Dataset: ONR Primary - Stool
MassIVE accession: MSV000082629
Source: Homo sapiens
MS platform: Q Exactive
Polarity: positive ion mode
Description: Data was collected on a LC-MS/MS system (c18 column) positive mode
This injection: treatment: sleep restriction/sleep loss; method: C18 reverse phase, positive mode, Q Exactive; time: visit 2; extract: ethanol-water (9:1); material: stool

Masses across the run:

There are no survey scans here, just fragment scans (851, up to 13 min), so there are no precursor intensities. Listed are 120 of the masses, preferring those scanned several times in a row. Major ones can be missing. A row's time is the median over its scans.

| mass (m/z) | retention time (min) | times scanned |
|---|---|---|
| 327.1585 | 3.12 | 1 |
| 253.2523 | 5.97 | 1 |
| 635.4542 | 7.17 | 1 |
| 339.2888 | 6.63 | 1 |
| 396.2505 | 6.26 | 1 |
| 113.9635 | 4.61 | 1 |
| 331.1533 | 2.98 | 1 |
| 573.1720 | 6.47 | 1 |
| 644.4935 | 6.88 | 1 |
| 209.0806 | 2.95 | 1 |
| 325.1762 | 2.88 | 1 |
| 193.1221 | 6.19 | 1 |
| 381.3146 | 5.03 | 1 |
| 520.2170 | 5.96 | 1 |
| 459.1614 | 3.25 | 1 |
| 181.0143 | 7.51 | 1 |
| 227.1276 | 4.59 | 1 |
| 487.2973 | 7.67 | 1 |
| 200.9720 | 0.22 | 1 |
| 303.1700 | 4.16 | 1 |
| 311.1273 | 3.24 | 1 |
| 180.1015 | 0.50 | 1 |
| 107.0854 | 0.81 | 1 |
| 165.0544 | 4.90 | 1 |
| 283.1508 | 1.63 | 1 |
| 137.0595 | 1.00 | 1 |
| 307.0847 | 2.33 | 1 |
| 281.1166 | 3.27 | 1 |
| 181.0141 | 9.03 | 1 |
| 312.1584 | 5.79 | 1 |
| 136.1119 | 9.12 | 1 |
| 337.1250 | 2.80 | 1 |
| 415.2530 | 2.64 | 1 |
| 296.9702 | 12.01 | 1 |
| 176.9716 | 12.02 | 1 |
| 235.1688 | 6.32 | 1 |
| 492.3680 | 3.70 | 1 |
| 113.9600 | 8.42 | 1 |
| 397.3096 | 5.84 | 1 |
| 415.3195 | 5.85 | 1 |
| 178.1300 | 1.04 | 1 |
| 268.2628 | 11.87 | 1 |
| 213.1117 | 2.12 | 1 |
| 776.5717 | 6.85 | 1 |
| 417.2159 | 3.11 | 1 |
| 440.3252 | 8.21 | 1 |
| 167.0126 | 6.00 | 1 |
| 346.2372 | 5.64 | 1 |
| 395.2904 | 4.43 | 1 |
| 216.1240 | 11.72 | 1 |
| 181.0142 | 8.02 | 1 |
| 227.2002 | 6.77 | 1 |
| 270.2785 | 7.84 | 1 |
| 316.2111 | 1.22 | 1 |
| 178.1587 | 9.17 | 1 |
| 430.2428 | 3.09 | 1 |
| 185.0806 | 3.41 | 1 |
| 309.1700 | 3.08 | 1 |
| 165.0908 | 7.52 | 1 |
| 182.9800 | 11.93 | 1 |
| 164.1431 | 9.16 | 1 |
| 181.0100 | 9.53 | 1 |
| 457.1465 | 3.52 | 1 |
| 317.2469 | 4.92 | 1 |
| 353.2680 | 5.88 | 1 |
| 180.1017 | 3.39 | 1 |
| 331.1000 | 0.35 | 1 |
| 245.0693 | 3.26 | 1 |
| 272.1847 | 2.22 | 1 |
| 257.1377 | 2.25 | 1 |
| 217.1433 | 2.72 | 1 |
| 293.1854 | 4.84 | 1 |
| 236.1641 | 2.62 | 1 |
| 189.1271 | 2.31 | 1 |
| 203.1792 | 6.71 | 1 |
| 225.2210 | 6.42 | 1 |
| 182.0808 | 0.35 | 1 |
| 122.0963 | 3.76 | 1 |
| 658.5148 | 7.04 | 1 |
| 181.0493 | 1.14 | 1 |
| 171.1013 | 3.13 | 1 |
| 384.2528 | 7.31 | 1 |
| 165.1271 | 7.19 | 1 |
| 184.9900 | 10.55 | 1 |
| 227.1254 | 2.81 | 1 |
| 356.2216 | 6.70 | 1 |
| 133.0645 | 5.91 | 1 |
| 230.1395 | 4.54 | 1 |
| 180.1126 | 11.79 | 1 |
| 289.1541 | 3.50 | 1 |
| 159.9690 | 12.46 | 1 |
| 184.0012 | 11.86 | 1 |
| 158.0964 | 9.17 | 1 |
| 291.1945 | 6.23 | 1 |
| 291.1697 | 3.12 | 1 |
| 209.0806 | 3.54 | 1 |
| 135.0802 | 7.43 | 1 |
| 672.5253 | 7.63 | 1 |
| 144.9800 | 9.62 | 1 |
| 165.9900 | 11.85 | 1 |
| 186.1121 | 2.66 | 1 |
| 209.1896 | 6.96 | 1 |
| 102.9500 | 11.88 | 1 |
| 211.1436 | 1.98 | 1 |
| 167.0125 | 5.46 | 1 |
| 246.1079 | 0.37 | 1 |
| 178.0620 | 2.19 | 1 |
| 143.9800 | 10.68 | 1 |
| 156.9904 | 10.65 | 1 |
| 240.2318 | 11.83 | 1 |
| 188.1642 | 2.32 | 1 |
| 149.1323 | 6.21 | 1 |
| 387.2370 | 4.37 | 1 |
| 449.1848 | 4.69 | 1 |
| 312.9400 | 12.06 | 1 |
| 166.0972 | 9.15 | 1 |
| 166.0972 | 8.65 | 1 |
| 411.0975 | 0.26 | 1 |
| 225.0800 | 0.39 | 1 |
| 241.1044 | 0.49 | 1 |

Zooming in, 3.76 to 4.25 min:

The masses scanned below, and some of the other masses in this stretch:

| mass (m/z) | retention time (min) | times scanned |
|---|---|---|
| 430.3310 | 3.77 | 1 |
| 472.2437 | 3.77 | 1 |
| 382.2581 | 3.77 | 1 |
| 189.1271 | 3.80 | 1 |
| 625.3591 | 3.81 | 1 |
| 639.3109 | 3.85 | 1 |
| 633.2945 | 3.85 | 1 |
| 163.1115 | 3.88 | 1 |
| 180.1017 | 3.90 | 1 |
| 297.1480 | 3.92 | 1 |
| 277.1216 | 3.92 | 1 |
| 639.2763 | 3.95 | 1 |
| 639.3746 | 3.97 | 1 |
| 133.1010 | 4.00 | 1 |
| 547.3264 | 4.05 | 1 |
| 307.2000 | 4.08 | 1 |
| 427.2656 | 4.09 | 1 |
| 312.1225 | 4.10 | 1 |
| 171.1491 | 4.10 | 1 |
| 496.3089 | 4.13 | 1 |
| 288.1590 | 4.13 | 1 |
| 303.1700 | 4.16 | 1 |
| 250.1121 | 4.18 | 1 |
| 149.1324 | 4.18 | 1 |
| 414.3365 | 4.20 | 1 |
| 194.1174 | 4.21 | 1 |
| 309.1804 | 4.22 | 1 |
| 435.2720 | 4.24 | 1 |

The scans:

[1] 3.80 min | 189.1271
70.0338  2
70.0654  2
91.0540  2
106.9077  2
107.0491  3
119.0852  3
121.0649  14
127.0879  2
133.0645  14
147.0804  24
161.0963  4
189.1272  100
Composition C13H17O+; not identified further.
Assigned peaks:
- 189.1272 precursor
- 161.0963 C11H13O+ loss of C2H4
- 147.0804 C10H11O+ loss of C3H6
- 133.0645 C9H9O+ loss of C4H8
- 121.0649 C8H9O+ loss of C5H8
- 119.0852 C9H11+ loss of C4H6O
- 107.0491 C7H7O+ loss of C6H10
- 91.0540 C7H7+ loss of C6H10O

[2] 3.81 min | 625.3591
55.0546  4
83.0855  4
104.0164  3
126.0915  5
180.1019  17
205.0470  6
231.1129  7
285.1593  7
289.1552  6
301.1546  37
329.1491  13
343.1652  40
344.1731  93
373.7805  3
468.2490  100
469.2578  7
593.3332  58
Ion C34H49N4O7+, likely [M+H]+ of C34H48N4O7; structure open. Class: Tetrapyrroles and derivatives.
Assigned peaks:
- 593.3332 C33H45N4O6+ loss of CH4O
- 469.2578 C28H37O6+
- 468.2490 C26H34N3O5+
- 344.1731 C19H24N2O4+•
- 343.1652 C19H23N2O4+
- 329.1491 C18H21N2O4+
- 301.1546 C17H21N2O3+
- 289.1552 C16H21N2O3+
- 285.1593 C17H21N2O2+
- 231.1129 C13H15N2O2+
- 180.1019 C10H14NO2+
- 126.0915 C7H12NO+

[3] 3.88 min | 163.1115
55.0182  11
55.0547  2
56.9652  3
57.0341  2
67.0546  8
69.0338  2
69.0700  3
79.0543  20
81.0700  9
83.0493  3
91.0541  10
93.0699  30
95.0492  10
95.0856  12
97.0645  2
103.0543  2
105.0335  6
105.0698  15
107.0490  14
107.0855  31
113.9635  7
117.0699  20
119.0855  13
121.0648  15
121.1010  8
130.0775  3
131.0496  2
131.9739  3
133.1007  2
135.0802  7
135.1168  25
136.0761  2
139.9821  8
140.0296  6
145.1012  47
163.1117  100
Composition C11H15O+; not identified further.
Assigned peaks:
- 163.1117 precursor
- 145.1012 C11H13+ loss of H2O
- 135.1168 C10H15+ loss of CO
- 135.0802 C9H11O+ loss of C2H4
- 133.1007 C10H13+ loss of CH2O
- 121.1010 C9H13+ loss of C2H2O
- 121.0648 C8H9O+ loss of C3H6
- 119.0855 C9H11+ loss of C2H4O
- 117.0699 C9H9+ loss of C2H6O
- 107.0855 C8H11+ loss of C3H4O
- 107.0490 C7H7O+ loss of C4H8
- 105.0698 C8H9+ loss of C3H6O
- 105.0335 C7H5O+ loss of C4H10
- 103.0543 C8H7+ loss of C3H8O
- 97.0645 C6H9O+ loss of C5H6
- 95.0856 C7H11+ loss of C4H4O
- 95.0492 C6H7O+ loss of C5H8
- 93.0699 C7H9+ loss of C4H6O
- 91.0541 C7H7+ loss of C4H8O
- 83.0493 C5H7O+ loss of C6H8
- 81.0700 C6H9+ loss of C5H6O
- 79.0543 C6H7+ loss of C5H8O
- 69.0700 C5H9+ loss of C6H6O
- 69.0338 C4H5O+ loss of C7H10
- 67.0546 C5H7+ loss of C6H8O
- 57.0341 C3H5O+
- 55.0547 C4H7+
- 55.0182 C3H3O+

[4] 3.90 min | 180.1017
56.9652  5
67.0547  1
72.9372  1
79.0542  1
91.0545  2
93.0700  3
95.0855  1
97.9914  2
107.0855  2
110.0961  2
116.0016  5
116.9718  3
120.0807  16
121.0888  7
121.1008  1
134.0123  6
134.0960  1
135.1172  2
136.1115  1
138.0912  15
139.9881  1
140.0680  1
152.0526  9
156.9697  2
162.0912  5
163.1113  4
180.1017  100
Composition C10H14NO2+; not identified further.
Assigned peaks:
- 180.1017 precursor
- 162.0912 C10H12NO+ loss of H2O
- 138.0912 C8H12NO+ loss of C2H2O
- 136.1115 C9H14N+ loss of CO2
- 134.0960 C9H12N+ loss of CH2O2
- 121.1008 C9H13+ loss of CHNO2
- 121.0888 C8H11N+•
- 120.0807 C8H10N+ loss of C2H4O2
- 110.0961 C7H12N+ loss of C3H2O2
- 107.0855 C8H11+ loss of C2H3NO2
- 95.0855 C7H11+ loss of C3H3NO2
- 93.0700 C7H9+ loss of C3H5NO2
- 91.0545 C7H7+ loss of C3H7NO2
- 79.0542 C6H7+
- 67.0547 C5H7+

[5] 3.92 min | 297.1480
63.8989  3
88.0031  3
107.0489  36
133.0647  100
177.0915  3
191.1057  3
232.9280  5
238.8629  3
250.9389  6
Composition C19H21O3+; not identified further.
Assigned peaks:
- 133.0647 C9H9O+
- 107.0489 C7H7O+
Possible structures for C19H20O3 [M+H]+ (probability):
- 1,7-bis(4-hydroxyphenyl)-6-hepten-3-one, O=C(CCC=Cc1ccc(O)cc1)CCc1ccc(O)cc1: 0.13
- something else: 0.87

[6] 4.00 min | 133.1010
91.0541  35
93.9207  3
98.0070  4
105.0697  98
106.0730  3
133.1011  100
Composition C10H13+; not identified further.
Assigned peaks:
- 133.1011 precursor
- 105.0697 C8H9+ loss of C2H4
- 91.0541 C7H7+ loss of C3H6

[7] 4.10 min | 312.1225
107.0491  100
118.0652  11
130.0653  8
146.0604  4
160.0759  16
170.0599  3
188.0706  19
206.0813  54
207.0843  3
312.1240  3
Composition C18H18NO4+; not identified further. Class: Indoles and derivatives.
Assigned peaks:
- 312.1240 precursor
- 206.0813 C11H12NO3+
- 188.0706 C11H10NO2+
- 160.0759 C10H10NO+
- 130.0653 C9H8N+
- 118.0652 C8H8N+
- 107.0491 C7H7O+

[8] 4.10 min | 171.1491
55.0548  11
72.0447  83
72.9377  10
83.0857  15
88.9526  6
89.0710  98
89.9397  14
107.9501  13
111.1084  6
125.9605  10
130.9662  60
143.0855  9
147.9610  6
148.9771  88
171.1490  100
Tentatively 3-Cyclohexyl-1,1-dimethylurea, CN(C)C(=O)NC1CCCCC1 (C9H18N2O, [M+H]+).
Assigned peaks:
- 171.1490 precursor
- 89.0710 C3H9N2O+ loss of C6H10
- 83.0857 C6H11+ loss of C3H8N2O
- 72.0447 C3H6NO+ loss of C6H13N
- 55.0548 C4H7+
Possible structures for C9H18N2O [M+H]+ (probability):
- 3-Cyclohexyl-1,1-dimethylurea, CN(C)C(=O)NC1CCCCC1: 0.59
- something else: 0.41

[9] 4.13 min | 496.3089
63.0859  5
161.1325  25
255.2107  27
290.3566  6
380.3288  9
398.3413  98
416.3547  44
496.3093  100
Ion C27H46NO5S+, likely [M+H]+ of C27H45NO5S; structure open. Class: Steroids and steroid derivatives.
Assigned peaks:
- 496.3093 precursor
- 398.3413 C27H44NO+ loss of H2O4S
- 255.2107 C19H27+
- 161.1325 C12H17+
Possible structures for C27H45NO5S [M+H]+ (probability):
- CC1CCC2(NC1)OC1CC3C4CCC5CC(OS(=O)(=O)O)CCC5(C)C4CCC3(C)C1C2C (in silico): 0.13
- something else: 0.87

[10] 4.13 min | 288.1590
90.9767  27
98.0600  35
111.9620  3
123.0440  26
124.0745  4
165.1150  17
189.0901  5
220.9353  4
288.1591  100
Ion C17H22NO3+, likely [M+H]+ of C17H21NO3; structure open.
Assigned peaks:
- 288.1591 precursor
- 189.0901 C12H13O2+ loss of C5H9NO
- 165.1150 C10H15NO+•
- 123.0440 C7H7O2+
- 98.0600 C5H8NO+
Possible structures for C17H21NO3 [M+H]+ (probability):
- O=C(C=CC=CCCc1ccc(O)c(O)c1)N1CCCC1 (in silico): 0.22
- something else: 0.78

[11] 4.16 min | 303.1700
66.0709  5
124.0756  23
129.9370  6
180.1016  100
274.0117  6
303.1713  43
Ion C17H23N2O3+, likely [M+H]+ of C17H22N2O3; structure open.
Assigned peaks:
- 303.1713 precursor
- 180.1016 C10H14NO2+
- 124.0756 C7H10NO+
Possible structures for C17H22N2O3 [M+H]+ (probability):
- CCCn1c(C)cc(=O)c(O)c1CNc1ccc(OC)cc1: 0.27
- something else: 0.73

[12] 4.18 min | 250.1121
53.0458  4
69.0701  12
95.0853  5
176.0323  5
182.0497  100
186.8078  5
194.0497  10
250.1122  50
Tentatively N-(3-methylbut-2-enyl)-2-methylsulfanyl-7H-purin-6-amine, CSc1nc(NCC=C(C)C)c2[nH]cnc2n1 (C11H15N5S, [M+H]+).
Assigned peaks:
- 250.1122 precursor
- 194.0497 C7H8N5S+ loss of C4H8
- 182.0497 C6H8N5S+ loss of C5H8
- 95.0853 C7H11+
- 69.0701 C5H9+
Possible structures for C11H15N5S [M+H]+ (probability):
- N-(3-methylbut-2-enyl)-2-methylsulfanyl-7H-purin-6-amine, CSc1nc(NCC=C(C)C)c2[nH]cnc2n1: 0.60
- something else: 0.40

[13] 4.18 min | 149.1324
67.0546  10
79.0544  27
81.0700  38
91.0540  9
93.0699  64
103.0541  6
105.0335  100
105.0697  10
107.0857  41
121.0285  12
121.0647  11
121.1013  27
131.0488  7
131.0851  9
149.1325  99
Composition C11H17+; not identified further.
Assigned peaks:
- 149.1325 precursor
- 121.1013 C9H13+ loss of C2H4
- 107.0857 C8H11+ loss of C3H6
- 105.0697 C8H9+ loss of C3H8
- 93.0699 C7H9+ loss of C4H8
- 91.0540 C7H7+ loss of C4H10
- 81.0700 C6H9+ loss of C5H8
- 79.0544 C6H7+ loss of C5H10
- 67.0546 C5H7+ loss of C6H10

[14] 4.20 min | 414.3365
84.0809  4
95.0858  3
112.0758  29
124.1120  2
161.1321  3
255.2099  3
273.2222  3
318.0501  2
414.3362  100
Ion C27H44NO2+, likely [M+H]+ of C27H43NO2; structure open.
Assigned peaks:
- 414.3362 precursor
- 255.2099 C19H27+
- 161.1321 C12H17+
- 124.1120 C8H14N+
- 112.0758 C6H10NO+
- 95.0858 C7H11+
- 84.0809 C5H10N+
Possible structures for C27H43NO2 [M+H]+ (probability):
- CC1=C2CC3C(CCC4CC(O)CCC43C)C2CCC12OC1CC(C)CNC1C2C: 0.20
- CC1C=CC2(NC1)OC1CC3C4CCC5CC(O)CCC5(C)C4CCC3(C)C1C2C (in silico): 0.10
- CC1CN=C(C(=O)C(C)C2CCC3C4CCC5CC(O)CCC5(C)C4CCC23C)C1: 0.03
- something else: 0.67

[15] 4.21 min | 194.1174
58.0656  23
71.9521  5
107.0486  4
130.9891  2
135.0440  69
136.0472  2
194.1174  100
Ion C11H16NO2+, likely [M]+ of C11H16NO2; structure open.
Assigned peaks:
- 194.1174 precursor
- 135.0440 C8H7O2+ loss of C3H9N
- 107.0486 C7H7O+ loss of C4H9NO
- 58.0656 C3H8N+
Possible structures for C11H16NO2 [M]+ (probability):
- (4-carboxyphenyl)methyl-trimethylazanium, C[N+](C)(C)Cc1ccc(C(=O)O)cc1: 0.53
- (3-carboxyphenyl)methyl-trimethylazanium, C[N+](C)(C)Cc1cccc(C(=O)O)c1: 0.06
- something else: 0.41

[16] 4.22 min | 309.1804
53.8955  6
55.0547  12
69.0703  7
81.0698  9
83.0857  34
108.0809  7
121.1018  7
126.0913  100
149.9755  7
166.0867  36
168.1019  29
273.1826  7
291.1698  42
Tentative composition C16H25N2O4+. May be an in-source fragment.
Assigned peaks:
- 291.1698 C16H23N2O3+ loss of H2O
- 168.1019 C9H14NO2+
- 166.0867 C9H12NO2+
- 126.0913 C7H12NO+
- 121.1018 C9H13+
- 108.0809 C7H10N+
- 83.0857 C6H11+
- 81.0698 C6H9+
- 69.0703 C5H9+
- 55.0547 C4H7+

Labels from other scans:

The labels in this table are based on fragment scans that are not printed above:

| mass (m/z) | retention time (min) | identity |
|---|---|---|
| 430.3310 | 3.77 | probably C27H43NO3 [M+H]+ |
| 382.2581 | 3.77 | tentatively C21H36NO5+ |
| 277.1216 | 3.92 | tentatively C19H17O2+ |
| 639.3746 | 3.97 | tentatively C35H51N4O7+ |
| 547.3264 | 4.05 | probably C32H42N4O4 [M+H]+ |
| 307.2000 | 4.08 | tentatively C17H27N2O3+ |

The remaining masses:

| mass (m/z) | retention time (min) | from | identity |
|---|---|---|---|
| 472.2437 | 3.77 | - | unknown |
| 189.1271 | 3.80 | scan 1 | C13H17O+ |
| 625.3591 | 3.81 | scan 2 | probably C34H48N4O7 [M+H]+ |
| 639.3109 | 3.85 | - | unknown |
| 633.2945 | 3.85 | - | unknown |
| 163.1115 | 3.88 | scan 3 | C11H15O+ |
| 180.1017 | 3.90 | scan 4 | C10H14NO2+ |
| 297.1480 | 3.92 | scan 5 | C19H21O3+ |
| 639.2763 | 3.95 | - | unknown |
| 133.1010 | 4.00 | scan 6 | C10H13+ |
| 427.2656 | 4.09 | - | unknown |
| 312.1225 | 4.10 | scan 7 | C18H18NO4+ |
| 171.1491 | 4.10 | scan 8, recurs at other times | tentatively 3-Cyclohexyl-1,1-dimethylurea, C9H18N2O [M+H]+ (perhaps background, or a peak's tail) |
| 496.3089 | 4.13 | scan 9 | probably C27H45NO5S [M+H]+ |
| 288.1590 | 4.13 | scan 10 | probably C17H21NO3 [M+H]+ |
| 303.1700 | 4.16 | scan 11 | probably C17H22N2O3 [M+H]+ |
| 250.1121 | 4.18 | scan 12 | tentatively N-(3-methylbut-2-enyl)-2-methylsulfanyl-7H-purin-6-amine, C11H15N5S [M+H]+ |
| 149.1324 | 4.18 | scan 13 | C11H17+ |
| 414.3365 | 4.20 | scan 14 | probably C27H43NO2 [M+H]+ |
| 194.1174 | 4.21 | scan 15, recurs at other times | probably C11H16NO2 [M]+ (perhaps background, or a peak's tail) |
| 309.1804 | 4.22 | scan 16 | tentatively C16H25N2O4+ |
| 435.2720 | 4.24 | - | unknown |